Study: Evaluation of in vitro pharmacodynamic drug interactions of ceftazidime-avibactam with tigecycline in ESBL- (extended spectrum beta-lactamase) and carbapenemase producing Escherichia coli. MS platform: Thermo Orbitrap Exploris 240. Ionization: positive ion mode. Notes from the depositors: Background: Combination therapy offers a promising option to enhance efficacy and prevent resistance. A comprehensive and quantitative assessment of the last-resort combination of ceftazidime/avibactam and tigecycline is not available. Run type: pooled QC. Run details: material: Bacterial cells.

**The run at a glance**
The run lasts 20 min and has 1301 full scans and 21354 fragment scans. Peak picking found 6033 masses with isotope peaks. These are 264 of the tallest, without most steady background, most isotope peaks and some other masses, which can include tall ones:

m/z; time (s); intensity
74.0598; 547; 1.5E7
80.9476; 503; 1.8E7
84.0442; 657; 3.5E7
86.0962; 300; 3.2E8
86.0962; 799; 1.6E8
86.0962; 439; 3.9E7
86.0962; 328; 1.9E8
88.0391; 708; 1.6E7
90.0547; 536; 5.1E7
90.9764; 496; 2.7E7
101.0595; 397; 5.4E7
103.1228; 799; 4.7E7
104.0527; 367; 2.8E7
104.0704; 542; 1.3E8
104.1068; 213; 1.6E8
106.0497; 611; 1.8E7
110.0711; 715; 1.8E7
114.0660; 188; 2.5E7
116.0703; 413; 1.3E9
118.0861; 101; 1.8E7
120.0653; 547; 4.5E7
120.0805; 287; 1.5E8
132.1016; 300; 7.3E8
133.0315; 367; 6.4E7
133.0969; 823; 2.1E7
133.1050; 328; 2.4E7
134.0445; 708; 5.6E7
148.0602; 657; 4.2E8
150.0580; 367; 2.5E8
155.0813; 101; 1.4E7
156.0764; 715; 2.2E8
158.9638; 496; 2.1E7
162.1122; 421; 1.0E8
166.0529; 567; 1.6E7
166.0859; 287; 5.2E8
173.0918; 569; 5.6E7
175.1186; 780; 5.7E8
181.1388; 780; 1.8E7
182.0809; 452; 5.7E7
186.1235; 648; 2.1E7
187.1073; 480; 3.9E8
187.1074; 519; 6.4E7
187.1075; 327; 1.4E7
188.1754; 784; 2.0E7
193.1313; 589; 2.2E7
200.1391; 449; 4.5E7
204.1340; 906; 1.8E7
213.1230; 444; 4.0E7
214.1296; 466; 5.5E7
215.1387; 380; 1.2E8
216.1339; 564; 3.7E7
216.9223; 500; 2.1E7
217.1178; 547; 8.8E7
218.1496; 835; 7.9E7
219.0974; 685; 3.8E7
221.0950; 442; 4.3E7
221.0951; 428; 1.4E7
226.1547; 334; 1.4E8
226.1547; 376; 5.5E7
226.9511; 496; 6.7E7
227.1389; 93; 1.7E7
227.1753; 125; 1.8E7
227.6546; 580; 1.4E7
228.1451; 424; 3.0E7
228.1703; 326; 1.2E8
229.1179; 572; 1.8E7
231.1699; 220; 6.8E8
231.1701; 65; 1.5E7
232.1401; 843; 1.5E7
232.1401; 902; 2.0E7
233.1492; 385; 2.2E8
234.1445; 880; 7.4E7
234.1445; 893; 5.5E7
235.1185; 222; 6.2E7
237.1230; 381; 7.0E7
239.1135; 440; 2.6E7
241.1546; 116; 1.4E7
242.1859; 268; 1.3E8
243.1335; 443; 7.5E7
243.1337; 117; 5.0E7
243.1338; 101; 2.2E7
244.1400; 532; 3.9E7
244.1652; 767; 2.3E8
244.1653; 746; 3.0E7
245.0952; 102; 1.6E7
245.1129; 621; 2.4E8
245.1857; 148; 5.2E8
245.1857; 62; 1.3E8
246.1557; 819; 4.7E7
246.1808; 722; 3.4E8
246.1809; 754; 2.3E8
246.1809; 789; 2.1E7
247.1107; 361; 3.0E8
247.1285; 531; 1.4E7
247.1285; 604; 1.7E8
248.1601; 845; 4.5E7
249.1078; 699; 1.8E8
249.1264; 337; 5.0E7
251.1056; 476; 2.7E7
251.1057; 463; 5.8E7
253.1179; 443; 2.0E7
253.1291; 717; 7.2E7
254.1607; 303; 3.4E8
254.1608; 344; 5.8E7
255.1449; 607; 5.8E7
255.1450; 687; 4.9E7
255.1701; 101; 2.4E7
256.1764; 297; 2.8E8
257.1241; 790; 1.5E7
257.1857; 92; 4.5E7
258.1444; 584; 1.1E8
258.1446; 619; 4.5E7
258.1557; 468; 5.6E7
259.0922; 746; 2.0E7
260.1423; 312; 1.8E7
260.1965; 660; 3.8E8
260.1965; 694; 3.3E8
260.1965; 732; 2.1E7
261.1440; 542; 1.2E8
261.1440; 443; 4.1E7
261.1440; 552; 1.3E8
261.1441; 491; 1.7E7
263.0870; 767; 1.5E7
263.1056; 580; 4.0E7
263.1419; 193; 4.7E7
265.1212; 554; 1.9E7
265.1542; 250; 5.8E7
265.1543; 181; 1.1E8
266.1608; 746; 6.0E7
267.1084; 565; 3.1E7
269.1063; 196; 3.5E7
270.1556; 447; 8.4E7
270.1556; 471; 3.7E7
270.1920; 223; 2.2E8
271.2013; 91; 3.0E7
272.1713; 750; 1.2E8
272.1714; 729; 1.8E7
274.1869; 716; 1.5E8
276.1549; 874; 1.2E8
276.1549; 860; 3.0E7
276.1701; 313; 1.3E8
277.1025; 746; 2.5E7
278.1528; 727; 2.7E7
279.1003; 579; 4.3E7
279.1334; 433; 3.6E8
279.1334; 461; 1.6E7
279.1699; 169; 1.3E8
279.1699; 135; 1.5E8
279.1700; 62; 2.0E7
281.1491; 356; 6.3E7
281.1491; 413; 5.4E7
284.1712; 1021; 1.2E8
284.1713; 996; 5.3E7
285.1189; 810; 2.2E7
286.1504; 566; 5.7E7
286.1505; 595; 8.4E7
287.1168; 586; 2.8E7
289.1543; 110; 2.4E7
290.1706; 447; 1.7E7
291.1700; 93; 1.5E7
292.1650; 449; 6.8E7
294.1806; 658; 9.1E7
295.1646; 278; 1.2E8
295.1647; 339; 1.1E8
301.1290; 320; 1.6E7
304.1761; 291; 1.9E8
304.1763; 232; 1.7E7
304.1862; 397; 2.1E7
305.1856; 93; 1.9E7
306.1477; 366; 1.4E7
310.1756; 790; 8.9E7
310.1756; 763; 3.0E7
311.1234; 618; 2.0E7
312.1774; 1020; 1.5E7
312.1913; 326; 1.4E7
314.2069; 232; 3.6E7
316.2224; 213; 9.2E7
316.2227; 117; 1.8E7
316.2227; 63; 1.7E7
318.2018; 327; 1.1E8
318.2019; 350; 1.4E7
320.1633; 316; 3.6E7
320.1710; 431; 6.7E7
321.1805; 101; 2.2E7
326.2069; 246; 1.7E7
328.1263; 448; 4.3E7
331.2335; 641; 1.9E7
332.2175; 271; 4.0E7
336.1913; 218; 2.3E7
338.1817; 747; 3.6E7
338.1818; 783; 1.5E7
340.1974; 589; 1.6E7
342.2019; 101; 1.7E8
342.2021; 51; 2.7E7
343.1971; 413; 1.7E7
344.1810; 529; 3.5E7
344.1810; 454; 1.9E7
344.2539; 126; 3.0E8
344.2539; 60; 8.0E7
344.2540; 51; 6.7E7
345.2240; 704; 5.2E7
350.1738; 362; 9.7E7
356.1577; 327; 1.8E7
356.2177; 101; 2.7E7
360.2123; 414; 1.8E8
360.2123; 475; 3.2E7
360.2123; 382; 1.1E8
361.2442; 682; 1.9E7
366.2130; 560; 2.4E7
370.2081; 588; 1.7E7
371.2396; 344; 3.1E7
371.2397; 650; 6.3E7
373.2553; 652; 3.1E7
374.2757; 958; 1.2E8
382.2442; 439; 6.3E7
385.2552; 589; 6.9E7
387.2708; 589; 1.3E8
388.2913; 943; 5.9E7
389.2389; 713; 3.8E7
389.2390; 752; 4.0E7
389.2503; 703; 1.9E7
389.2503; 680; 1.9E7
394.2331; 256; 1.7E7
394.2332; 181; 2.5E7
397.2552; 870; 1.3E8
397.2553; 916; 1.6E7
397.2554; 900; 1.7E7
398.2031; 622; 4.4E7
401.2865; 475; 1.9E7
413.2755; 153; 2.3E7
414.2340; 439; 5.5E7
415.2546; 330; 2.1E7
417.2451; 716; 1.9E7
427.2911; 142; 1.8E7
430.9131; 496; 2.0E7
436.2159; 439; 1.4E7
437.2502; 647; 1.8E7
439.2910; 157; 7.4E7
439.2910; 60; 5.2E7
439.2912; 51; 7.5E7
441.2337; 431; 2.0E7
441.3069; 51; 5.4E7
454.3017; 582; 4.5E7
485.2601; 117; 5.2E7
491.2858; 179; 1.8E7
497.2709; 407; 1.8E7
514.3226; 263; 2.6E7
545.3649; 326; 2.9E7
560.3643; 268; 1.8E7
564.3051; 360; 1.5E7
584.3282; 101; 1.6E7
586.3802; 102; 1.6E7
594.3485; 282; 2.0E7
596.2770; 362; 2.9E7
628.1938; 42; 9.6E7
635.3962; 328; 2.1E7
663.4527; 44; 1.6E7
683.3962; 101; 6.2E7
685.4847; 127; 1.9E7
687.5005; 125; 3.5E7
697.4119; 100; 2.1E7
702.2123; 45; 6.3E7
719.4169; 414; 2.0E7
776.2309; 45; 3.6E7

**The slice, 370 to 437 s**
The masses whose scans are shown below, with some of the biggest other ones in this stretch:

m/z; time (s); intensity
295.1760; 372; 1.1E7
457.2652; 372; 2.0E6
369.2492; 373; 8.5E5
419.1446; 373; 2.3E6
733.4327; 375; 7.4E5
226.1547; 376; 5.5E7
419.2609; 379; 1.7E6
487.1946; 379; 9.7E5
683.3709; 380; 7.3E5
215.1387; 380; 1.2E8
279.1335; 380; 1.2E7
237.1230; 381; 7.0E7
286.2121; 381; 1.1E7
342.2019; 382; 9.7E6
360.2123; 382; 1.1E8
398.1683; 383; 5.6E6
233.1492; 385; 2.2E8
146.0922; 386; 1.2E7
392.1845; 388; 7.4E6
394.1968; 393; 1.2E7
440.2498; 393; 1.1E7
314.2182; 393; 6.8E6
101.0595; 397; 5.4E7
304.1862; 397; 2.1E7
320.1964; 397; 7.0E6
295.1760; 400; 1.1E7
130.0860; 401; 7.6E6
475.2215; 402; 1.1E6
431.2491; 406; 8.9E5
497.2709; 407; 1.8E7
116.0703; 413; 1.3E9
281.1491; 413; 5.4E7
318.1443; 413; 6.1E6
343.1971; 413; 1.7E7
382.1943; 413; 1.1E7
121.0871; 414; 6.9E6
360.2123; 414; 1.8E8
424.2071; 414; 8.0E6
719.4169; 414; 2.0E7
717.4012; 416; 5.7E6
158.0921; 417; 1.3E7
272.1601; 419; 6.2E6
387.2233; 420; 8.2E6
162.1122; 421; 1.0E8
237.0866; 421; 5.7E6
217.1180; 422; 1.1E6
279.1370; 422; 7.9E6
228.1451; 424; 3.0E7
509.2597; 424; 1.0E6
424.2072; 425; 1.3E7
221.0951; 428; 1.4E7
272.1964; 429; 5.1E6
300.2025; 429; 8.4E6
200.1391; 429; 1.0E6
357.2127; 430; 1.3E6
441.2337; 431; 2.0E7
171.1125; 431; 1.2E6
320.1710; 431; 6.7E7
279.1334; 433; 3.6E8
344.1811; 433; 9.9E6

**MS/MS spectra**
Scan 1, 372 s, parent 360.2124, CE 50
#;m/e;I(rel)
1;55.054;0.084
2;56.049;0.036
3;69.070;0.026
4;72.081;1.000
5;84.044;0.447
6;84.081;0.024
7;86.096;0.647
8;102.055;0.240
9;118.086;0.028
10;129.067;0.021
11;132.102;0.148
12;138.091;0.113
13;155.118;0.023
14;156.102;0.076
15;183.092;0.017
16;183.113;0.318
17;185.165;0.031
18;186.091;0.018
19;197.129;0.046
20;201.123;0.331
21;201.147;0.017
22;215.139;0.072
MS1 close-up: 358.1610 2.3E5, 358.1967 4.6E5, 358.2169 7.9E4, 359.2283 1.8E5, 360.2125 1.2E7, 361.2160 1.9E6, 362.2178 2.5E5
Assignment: Peaks explained: 201.123 C9H17N2O3+, 86.096 C5H12N+, 84.044 C4H6NO+, 72.081 C4H10N+. [M+H]+ of C16H29N3O6; a weak lead is Glu-Val-Leu, CC(C)CC(NC(=O)C(NC(=O)C(N)CCC(=O)O)C(C)C)C(=O)O or something close to it.

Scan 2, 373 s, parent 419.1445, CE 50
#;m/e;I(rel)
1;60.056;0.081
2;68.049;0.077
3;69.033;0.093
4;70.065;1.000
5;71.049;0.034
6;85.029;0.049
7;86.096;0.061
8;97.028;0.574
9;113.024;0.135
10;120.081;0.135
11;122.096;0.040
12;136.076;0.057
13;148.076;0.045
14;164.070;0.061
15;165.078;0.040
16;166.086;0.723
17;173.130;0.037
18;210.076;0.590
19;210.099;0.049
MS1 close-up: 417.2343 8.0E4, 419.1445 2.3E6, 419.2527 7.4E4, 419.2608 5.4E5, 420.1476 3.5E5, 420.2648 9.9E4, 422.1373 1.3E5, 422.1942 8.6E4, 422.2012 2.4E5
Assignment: The ion at 210.076 would be the monomer if this is a proton-bound dimer. Candidate ion formulas, none certain: C20H23N2O8+ 0.87. If right, neutral C20H22N2O8, [M+H]+. Under C20H23N2O8+: assigned product ions: 210.076 C10H12NO4+, 166.086 C9H12NO2+, 97.028 C5H5O2+, 70.065 C4H8N+.

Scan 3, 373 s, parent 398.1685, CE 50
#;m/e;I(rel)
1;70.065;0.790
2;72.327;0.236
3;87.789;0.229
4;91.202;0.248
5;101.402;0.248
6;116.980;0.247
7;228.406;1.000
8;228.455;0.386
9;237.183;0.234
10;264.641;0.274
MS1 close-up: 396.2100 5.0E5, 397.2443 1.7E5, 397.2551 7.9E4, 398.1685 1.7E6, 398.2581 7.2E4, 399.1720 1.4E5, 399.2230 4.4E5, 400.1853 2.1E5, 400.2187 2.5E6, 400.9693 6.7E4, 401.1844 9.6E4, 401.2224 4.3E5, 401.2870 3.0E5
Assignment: Elutes with scan 1, and the two masses fit one molecule, C16H29N3O6, as [M+H]+ there and [M+K]+ here. The ion is then C16H29KN3O6+.

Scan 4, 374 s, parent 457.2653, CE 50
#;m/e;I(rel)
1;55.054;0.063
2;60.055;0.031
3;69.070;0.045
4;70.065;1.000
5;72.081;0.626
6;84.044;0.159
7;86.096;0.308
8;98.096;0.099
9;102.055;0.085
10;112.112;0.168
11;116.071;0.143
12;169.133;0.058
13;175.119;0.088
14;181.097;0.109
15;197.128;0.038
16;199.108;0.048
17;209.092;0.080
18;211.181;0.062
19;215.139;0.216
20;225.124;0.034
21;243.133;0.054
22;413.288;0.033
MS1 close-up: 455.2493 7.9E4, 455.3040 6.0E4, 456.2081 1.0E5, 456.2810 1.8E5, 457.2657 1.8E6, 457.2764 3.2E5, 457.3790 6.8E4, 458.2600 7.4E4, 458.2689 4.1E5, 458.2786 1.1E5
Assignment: Fragment formulas: 86.096 C5H12N+, 72.081 C4H10N+, 70.065 C4H8N+. Likely formula C21H36N4O7 ([M+H]+, ion C21H37N4O7+).

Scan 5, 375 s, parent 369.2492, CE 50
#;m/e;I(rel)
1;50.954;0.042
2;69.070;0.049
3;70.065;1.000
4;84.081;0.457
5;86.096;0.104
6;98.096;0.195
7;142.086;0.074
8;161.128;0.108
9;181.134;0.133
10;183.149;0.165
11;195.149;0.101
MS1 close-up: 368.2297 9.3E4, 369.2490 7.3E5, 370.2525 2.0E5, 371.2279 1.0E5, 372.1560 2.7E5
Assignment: Peaks explained: 183.149 C10H19N2O+, 98.096 C6H12N+, 84.081 C5H10N+, 70.065 C4H8N+. Ion formula probably C18H33N4O4+.

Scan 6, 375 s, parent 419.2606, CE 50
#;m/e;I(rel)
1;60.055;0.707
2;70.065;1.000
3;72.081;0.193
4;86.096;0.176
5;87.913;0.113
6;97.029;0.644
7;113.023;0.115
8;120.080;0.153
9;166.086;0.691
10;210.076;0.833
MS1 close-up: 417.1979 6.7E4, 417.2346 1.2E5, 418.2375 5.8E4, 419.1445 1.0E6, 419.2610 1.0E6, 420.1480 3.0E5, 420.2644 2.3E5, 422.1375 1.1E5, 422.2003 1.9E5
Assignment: By mass alone: 166.086 C9H12NO2+, 97.029 C5H5O2+, 86.096 C5H12N+, 72.081 C4H10N+, 70.065 C4H8N+. The spectrum may be mixed.

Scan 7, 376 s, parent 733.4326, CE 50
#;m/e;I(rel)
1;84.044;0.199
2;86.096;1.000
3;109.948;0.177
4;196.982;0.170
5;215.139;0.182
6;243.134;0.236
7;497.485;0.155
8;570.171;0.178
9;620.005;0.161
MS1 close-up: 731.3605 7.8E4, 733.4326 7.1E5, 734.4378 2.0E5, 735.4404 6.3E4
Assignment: By mass alone: 86.096 C5H12N+, 84.044 C4H6NO+.

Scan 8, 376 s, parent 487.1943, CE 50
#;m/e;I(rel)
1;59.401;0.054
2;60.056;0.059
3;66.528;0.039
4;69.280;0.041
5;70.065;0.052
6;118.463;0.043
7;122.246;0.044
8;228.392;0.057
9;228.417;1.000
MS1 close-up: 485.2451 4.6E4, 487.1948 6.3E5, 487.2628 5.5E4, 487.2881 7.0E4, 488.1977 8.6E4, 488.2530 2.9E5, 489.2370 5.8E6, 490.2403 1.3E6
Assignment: The ion is C22H32KN4O6+. Another ion of the same compound would help confirm this. Some main peaks are unassigned, so the spectrum may be mixed.

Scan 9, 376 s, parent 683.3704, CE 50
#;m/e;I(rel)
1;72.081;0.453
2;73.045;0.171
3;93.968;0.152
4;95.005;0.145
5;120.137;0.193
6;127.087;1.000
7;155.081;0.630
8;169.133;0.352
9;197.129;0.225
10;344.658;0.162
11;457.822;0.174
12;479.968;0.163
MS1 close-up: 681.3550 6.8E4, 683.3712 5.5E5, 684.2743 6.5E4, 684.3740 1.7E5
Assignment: By mass alone: 169.133 C9H17N2O+, 155.081 C7H11N2O2+, 127.087 C6H11N2O+, 72.081 C4H10N+.

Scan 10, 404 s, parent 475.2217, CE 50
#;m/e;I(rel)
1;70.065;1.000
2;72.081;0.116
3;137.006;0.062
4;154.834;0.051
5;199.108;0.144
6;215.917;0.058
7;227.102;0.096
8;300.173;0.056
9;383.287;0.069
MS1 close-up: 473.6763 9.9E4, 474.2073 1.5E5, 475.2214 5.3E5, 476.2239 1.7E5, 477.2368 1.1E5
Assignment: Assigned product ions: 227.102 C10H15N2O4+, 199.108 C9H15N2O3+, 72.081 C4H10N+, 70.065 C4H8N+. Likely formula C20H34N4O7S ([M+H]+, ion C20H35N4O7S+). Class: Polypeptides.
Chance of each structure for C20H34N4O7S [M+H]+: CSCCC(NC(=O)C(NC(=O)C(CCC(=O)O)NC(=O)C1CCCN1)C(C)C)C(=O)O (in silico) 21%; other 79%

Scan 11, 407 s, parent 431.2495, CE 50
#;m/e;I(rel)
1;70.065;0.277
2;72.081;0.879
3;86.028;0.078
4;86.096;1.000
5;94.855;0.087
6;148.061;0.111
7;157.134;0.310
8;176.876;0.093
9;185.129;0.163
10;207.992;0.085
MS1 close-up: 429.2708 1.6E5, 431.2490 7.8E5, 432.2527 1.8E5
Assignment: Fragments: 157.134 C8H17N2O+, 86.096 C5H12N+, 72.081 C4H10N+. Likely formula C19H34N4O7 ([M+H]+, ion C19H35N4O7+). Class: Polypeptides.

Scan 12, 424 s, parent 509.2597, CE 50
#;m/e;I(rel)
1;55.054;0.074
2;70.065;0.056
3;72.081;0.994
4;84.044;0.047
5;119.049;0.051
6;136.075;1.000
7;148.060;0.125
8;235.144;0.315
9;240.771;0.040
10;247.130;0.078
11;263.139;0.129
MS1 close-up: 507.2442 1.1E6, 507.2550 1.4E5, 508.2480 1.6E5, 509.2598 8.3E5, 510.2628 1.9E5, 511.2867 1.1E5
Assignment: Fragment formulas: 235.144 C13H19N2O2+, 136.075 C8H10NO+, 72.081 C4H10N+. The ion is C24H37N4O8+. Class: Polypeptides.

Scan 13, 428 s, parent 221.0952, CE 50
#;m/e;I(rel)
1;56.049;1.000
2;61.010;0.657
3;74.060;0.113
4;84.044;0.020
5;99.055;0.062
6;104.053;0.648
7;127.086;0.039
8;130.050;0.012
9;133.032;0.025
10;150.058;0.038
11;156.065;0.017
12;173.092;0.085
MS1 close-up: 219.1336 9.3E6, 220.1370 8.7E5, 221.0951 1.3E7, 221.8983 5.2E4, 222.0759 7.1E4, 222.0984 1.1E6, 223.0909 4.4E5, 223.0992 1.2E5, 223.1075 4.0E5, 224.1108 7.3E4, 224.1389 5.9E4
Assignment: Peaks explained: 173.092 C7H13N2O3+, 104.053 C4H10NS+, 61.010 C2H5S+, 56.049 C3H6N+. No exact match. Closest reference: Methionine, CSCCC(N)C(=O)O ([M+H]+ 150.0583), shifted by +71.0371 (+C3H5NO). (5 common, 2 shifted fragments) So [M+H]+ of C8H16N2O3S. The scaffold is a hypothesis.

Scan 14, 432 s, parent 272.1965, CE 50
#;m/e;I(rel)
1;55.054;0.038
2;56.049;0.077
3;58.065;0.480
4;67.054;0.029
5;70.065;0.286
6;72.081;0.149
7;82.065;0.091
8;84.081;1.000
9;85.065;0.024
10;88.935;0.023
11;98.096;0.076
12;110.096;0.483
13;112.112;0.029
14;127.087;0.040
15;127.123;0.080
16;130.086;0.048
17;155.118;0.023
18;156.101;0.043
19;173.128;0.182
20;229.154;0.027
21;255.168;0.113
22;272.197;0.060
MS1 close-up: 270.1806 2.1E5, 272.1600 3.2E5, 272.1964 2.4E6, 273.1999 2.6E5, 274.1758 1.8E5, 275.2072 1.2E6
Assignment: Fragments: 110.096 C7H12N+, 84.081 C5H10N+. Likely formula C13H25N3O3 ([M+H]+, ion C13H26N3O3+). Class: Carboxylic acids and derivatives.

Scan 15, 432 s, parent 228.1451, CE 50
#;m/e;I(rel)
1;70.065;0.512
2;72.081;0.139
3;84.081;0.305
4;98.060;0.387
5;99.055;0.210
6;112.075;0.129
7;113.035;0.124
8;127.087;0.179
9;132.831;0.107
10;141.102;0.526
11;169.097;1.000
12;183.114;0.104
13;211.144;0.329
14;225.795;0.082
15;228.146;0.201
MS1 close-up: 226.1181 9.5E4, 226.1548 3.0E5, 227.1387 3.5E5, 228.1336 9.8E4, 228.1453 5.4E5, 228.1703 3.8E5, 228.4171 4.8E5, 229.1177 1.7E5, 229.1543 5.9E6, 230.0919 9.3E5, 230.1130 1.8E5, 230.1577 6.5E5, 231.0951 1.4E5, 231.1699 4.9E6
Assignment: Assigned ions: 169.097 C8H13N2O2+, 141.102 C7H13N2O+. Likely formula C9H17N5O2 ([M+H]+, ion C9H18N5O2+).

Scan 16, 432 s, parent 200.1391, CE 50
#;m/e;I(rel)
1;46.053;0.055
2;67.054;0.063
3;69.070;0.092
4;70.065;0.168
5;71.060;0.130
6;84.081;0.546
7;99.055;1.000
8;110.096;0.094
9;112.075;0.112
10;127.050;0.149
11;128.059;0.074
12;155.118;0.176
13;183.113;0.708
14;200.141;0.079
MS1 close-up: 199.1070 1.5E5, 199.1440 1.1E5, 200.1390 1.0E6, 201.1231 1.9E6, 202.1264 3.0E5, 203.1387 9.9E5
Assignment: Assigned product ions: 183.113 C9H15N2O2+, 99.055 C4H7N2O+. The ion is C9H18N3O2+. Class: Carboxylic acids and derivatives.
Chance of each structure for C9H17N3O2 [M+H]+: 3-(4-aminobutyl)-6-methylpiperazine-2,5-dione, CC1NC(=O)C(CCCCN)NC1=O 27%; other 73%

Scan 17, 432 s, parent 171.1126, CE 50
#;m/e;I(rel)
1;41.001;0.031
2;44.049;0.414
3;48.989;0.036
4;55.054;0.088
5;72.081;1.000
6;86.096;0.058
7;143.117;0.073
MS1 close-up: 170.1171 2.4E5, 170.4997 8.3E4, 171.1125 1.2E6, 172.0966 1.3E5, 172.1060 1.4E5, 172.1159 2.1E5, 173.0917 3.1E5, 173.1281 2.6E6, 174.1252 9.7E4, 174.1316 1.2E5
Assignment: Assigned product ions: 143.117 C7H15N2O+, 86.096 C5H12N+, 72.081 C4H10N+, 55.054 C4H7+, 44.049 C2H6N+. The ion is C8H15N2O2+.

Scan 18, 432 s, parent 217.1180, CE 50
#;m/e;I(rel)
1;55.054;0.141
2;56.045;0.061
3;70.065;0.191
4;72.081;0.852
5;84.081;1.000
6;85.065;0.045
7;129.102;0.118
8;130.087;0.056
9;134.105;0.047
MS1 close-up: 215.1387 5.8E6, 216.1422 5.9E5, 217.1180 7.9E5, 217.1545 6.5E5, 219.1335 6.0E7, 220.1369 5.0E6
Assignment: Peaks explained: 84.081 C5H10N+, 72.081 C4H10N+, 70.065 C4H8N+. Likely formula C9H16N2O4 ([M+H]+, ion C9H17N2O4+).
Chance of each structure for C9H16N2O4 [M+H]+: 2,5-Bis(acetylamino)pentanoic acid, CC(=O)NCCCC(NC(C)=O)C(=O)O 5%; 6-acetamido-2-formamidohexanoic acid, CC(=O)NCCCCC(NC=O)C(=O)O 4%; 6-amino-2-(2-oxopropanoylamino)hexanoic acid, CC(=O)C(=O)NC(CCCCN)C(=O)O (in silico) 3%; 2-acetamido-6-formamidohexanoic acid, CC(=O)NC(CCCCNC=O)C(=O)O (in silico) 3%; other 85%

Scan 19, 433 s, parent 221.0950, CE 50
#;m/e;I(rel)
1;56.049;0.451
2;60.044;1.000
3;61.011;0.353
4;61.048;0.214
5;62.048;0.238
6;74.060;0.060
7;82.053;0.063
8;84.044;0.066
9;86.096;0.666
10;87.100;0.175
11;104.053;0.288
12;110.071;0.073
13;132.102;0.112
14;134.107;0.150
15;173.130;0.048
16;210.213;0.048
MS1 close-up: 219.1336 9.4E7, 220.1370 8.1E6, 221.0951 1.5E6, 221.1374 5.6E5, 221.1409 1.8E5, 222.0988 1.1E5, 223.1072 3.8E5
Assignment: Assigned product ions: 132.102 C6H14NO2+, 104.053 C4H10NS+, 86.096 C5H12N+, 61.011 C2H5S+, 60.044 C2H6NO+, 56.049 C3H6N+. Likely formula C8H16N2O3S ([M+H]+, ion C8H17N2O3S+). Class: Carboxylic acids and derivatives.
Chance of each structure for C8H16N2O3S [M+H]+: Alanyl-methionine, CSCCC(NC(=O)C(C)N)C(=O)O 45%; other 55%

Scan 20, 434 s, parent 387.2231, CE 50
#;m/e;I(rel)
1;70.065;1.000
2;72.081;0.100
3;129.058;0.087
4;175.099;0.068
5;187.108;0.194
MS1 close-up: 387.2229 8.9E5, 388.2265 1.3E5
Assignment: Assigned product ions: 187.108 C8H15N2O3+, 72.081 C4H10N+, 70.065 C4H8N+. The ion is C17H31N4O6+.

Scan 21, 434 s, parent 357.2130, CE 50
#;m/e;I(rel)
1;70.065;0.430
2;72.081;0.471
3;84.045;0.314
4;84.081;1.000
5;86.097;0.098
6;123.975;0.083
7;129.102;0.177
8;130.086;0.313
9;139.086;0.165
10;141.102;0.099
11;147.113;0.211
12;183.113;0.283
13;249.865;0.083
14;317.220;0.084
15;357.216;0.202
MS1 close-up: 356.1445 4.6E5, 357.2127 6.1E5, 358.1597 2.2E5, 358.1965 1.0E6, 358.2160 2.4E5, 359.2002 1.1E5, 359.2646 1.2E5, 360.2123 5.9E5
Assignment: Assigned ions: 84.081 C5H10N+, 72.081 C4H10N+. Level 3: related to the [M+H]+ ion of PyroGlu-Pro-Lys, NCCCCC(NC(=O)C1CCCN1C(=O)C1CCC(=O)N1)C(=O)O, with +H2 (+2.0157 Da). 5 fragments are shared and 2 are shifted. Ion C16H29N4O5+, neutral C16H28N4O5. The scaffold is a hypothesis.

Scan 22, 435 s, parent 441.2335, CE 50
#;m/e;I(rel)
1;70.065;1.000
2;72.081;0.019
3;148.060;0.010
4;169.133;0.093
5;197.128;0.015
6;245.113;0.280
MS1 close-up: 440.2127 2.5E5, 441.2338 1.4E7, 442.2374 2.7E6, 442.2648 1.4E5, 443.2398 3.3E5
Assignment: Peaks explained: 245.113 C10H17N2O5+, 70.065 C4H8N+. Likely formula C20H32N4O7 ([M+H]+, ion C20H33N4O7+). Class: Polypeptides.
Chance of each structure for C20H32N4O7 [M+H]+: CC(C)C(NC(=O)C1CCCN1)C(=O)N1CCCC1C(=O)NC(CCC(=O)O)C(=O)O (in silico) 16%; CC(C)C(N)C(=O)N1CCCC1C(=O)N1CCCC1C(=O)NC(CCC(=O)O)C(=O)O (in silico) 3%; other 81%

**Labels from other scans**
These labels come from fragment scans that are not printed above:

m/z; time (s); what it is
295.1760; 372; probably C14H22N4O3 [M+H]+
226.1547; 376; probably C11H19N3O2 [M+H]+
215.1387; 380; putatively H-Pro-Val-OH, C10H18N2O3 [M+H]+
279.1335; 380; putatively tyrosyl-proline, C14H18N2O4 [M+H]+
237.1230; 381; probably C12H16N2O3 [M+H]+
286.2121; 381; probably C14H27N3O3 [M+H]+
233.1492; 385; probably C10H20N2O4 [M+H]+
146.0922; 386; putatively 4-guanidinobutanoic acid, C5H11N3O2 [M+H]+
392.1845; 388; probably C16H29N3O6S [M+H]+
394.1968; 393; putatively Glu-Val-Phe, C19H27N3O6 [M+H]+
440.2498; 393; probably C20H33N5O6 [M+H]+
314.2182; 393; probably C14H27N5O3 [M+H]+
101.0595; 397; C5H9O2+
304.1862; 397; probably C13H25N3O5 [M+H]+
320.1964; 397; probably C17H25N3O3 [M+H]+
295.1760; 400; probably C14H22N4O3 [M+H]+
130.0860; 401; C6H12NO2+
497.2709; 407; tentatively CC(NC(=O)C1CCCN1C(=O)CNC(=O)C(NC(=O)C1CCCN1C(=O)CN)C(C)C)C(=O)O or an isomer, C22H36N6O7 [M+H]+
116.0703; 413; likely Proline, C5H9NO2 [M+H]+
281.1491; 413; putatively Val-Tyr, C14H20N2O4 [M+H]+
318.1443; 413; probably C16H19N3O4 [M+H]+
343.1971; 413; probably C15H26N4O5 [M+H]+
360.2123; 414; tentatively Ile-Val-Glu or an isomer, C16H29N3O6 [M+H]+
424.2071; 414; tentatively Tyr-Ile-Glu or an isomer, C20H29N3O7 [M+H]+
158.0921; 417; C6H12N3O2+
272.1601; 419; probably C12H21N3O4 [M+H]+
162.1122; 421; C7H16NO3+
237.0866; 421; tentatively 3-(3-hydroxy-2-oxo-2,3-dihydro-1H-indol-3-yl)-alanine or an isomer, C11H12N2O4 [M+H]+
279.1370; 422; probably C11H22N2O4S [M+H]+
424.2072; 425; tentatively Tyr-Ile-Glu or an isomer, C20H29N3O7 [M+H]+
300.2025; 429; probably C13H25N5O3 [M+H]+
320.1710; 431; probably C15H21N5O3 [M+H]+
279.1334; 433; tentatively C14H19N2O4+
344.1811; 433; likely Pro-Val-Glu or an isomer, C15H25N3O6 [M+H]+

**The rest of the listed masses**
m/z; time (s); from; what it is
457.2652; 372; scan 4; probably C21H36N4O7 [M+H]+
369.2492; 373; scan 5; tentatively C18H33N4O4+
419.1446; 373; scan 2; unknown
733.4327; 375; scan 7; unknown
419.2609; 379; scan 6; unknown
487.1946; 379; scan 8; probably C22H32KN4O6+ (the spectrum may be mixed)
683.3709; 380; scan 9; unknown
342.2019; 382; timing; probably [M+H-H2O]+ of the molecule that gives 360.2123 (tentatively Glu-Val-Leu or an isomer)
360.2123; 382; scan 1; tentatively Glu-Val-Leu or an isomer, C16H29N3O6 [M+H]+
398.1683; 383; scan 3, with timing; probably [M+K]+ of the molecule that gives 360.2123 (tentatively Glu-Val-Leu or an isomer)
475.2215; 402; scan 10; probably C20H34N4O7S [M+H]+
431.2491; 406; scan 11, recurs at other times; probably C19H34N4O7 [M+H]+ (perhaps background, or a peak's tail)
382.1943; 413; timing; probably [M+Na]+ of the molecule that gives 360.2123 (tentatively Ile-Val-Glu or an isomer)
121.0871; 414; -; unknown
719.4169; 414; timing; probably [2M+H]+ of the molecule that gives 360.2123 (tentatively Ile-Val-Glu or an isomer)
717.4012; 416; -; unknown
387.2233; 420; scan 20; C17H31N4O6+
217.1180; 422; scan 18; probably C9H16N2O4 [M+H]+
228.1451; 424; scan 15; probably C9H17N5O2 [M+H]+
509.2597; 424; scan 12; C24H37N4O8+
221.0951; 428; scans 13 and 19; probably C8H16N2O3S [M+H]+
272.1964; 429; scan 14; probably C13H25N3O3 [M+H]+
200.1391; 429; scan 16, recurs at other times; C9H18N3O2+ (perhaps background, or a peak's tail)
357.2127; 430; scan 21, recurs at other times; probably C16H28N4O5 [M+H]+ (perhaps background, or a peak's tail)
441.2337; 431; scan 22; probably C20H32N4O7 [M+H]+
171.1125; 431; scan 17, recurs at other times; C8H15N2O2+ (perhaps background, or a peak's tail)

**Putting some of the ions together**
- At 382 s, 3 masses probably come from one molecule, tentatively Glu-Val-Leu or an isomer (C16H29N3O6): 360.2123 [M+H]+, 398.1683 [M+K]+ and 342.2019 [M+H-H2O]+.
- At 414 s, 3 masses probably come from one molecule, tentatively Ile-Val-Glu or an isomer (C16H29N3O6): 360.2123 [M+H]+, 382.1943 [M+Na]+ and 719.4169 [2M+H]+.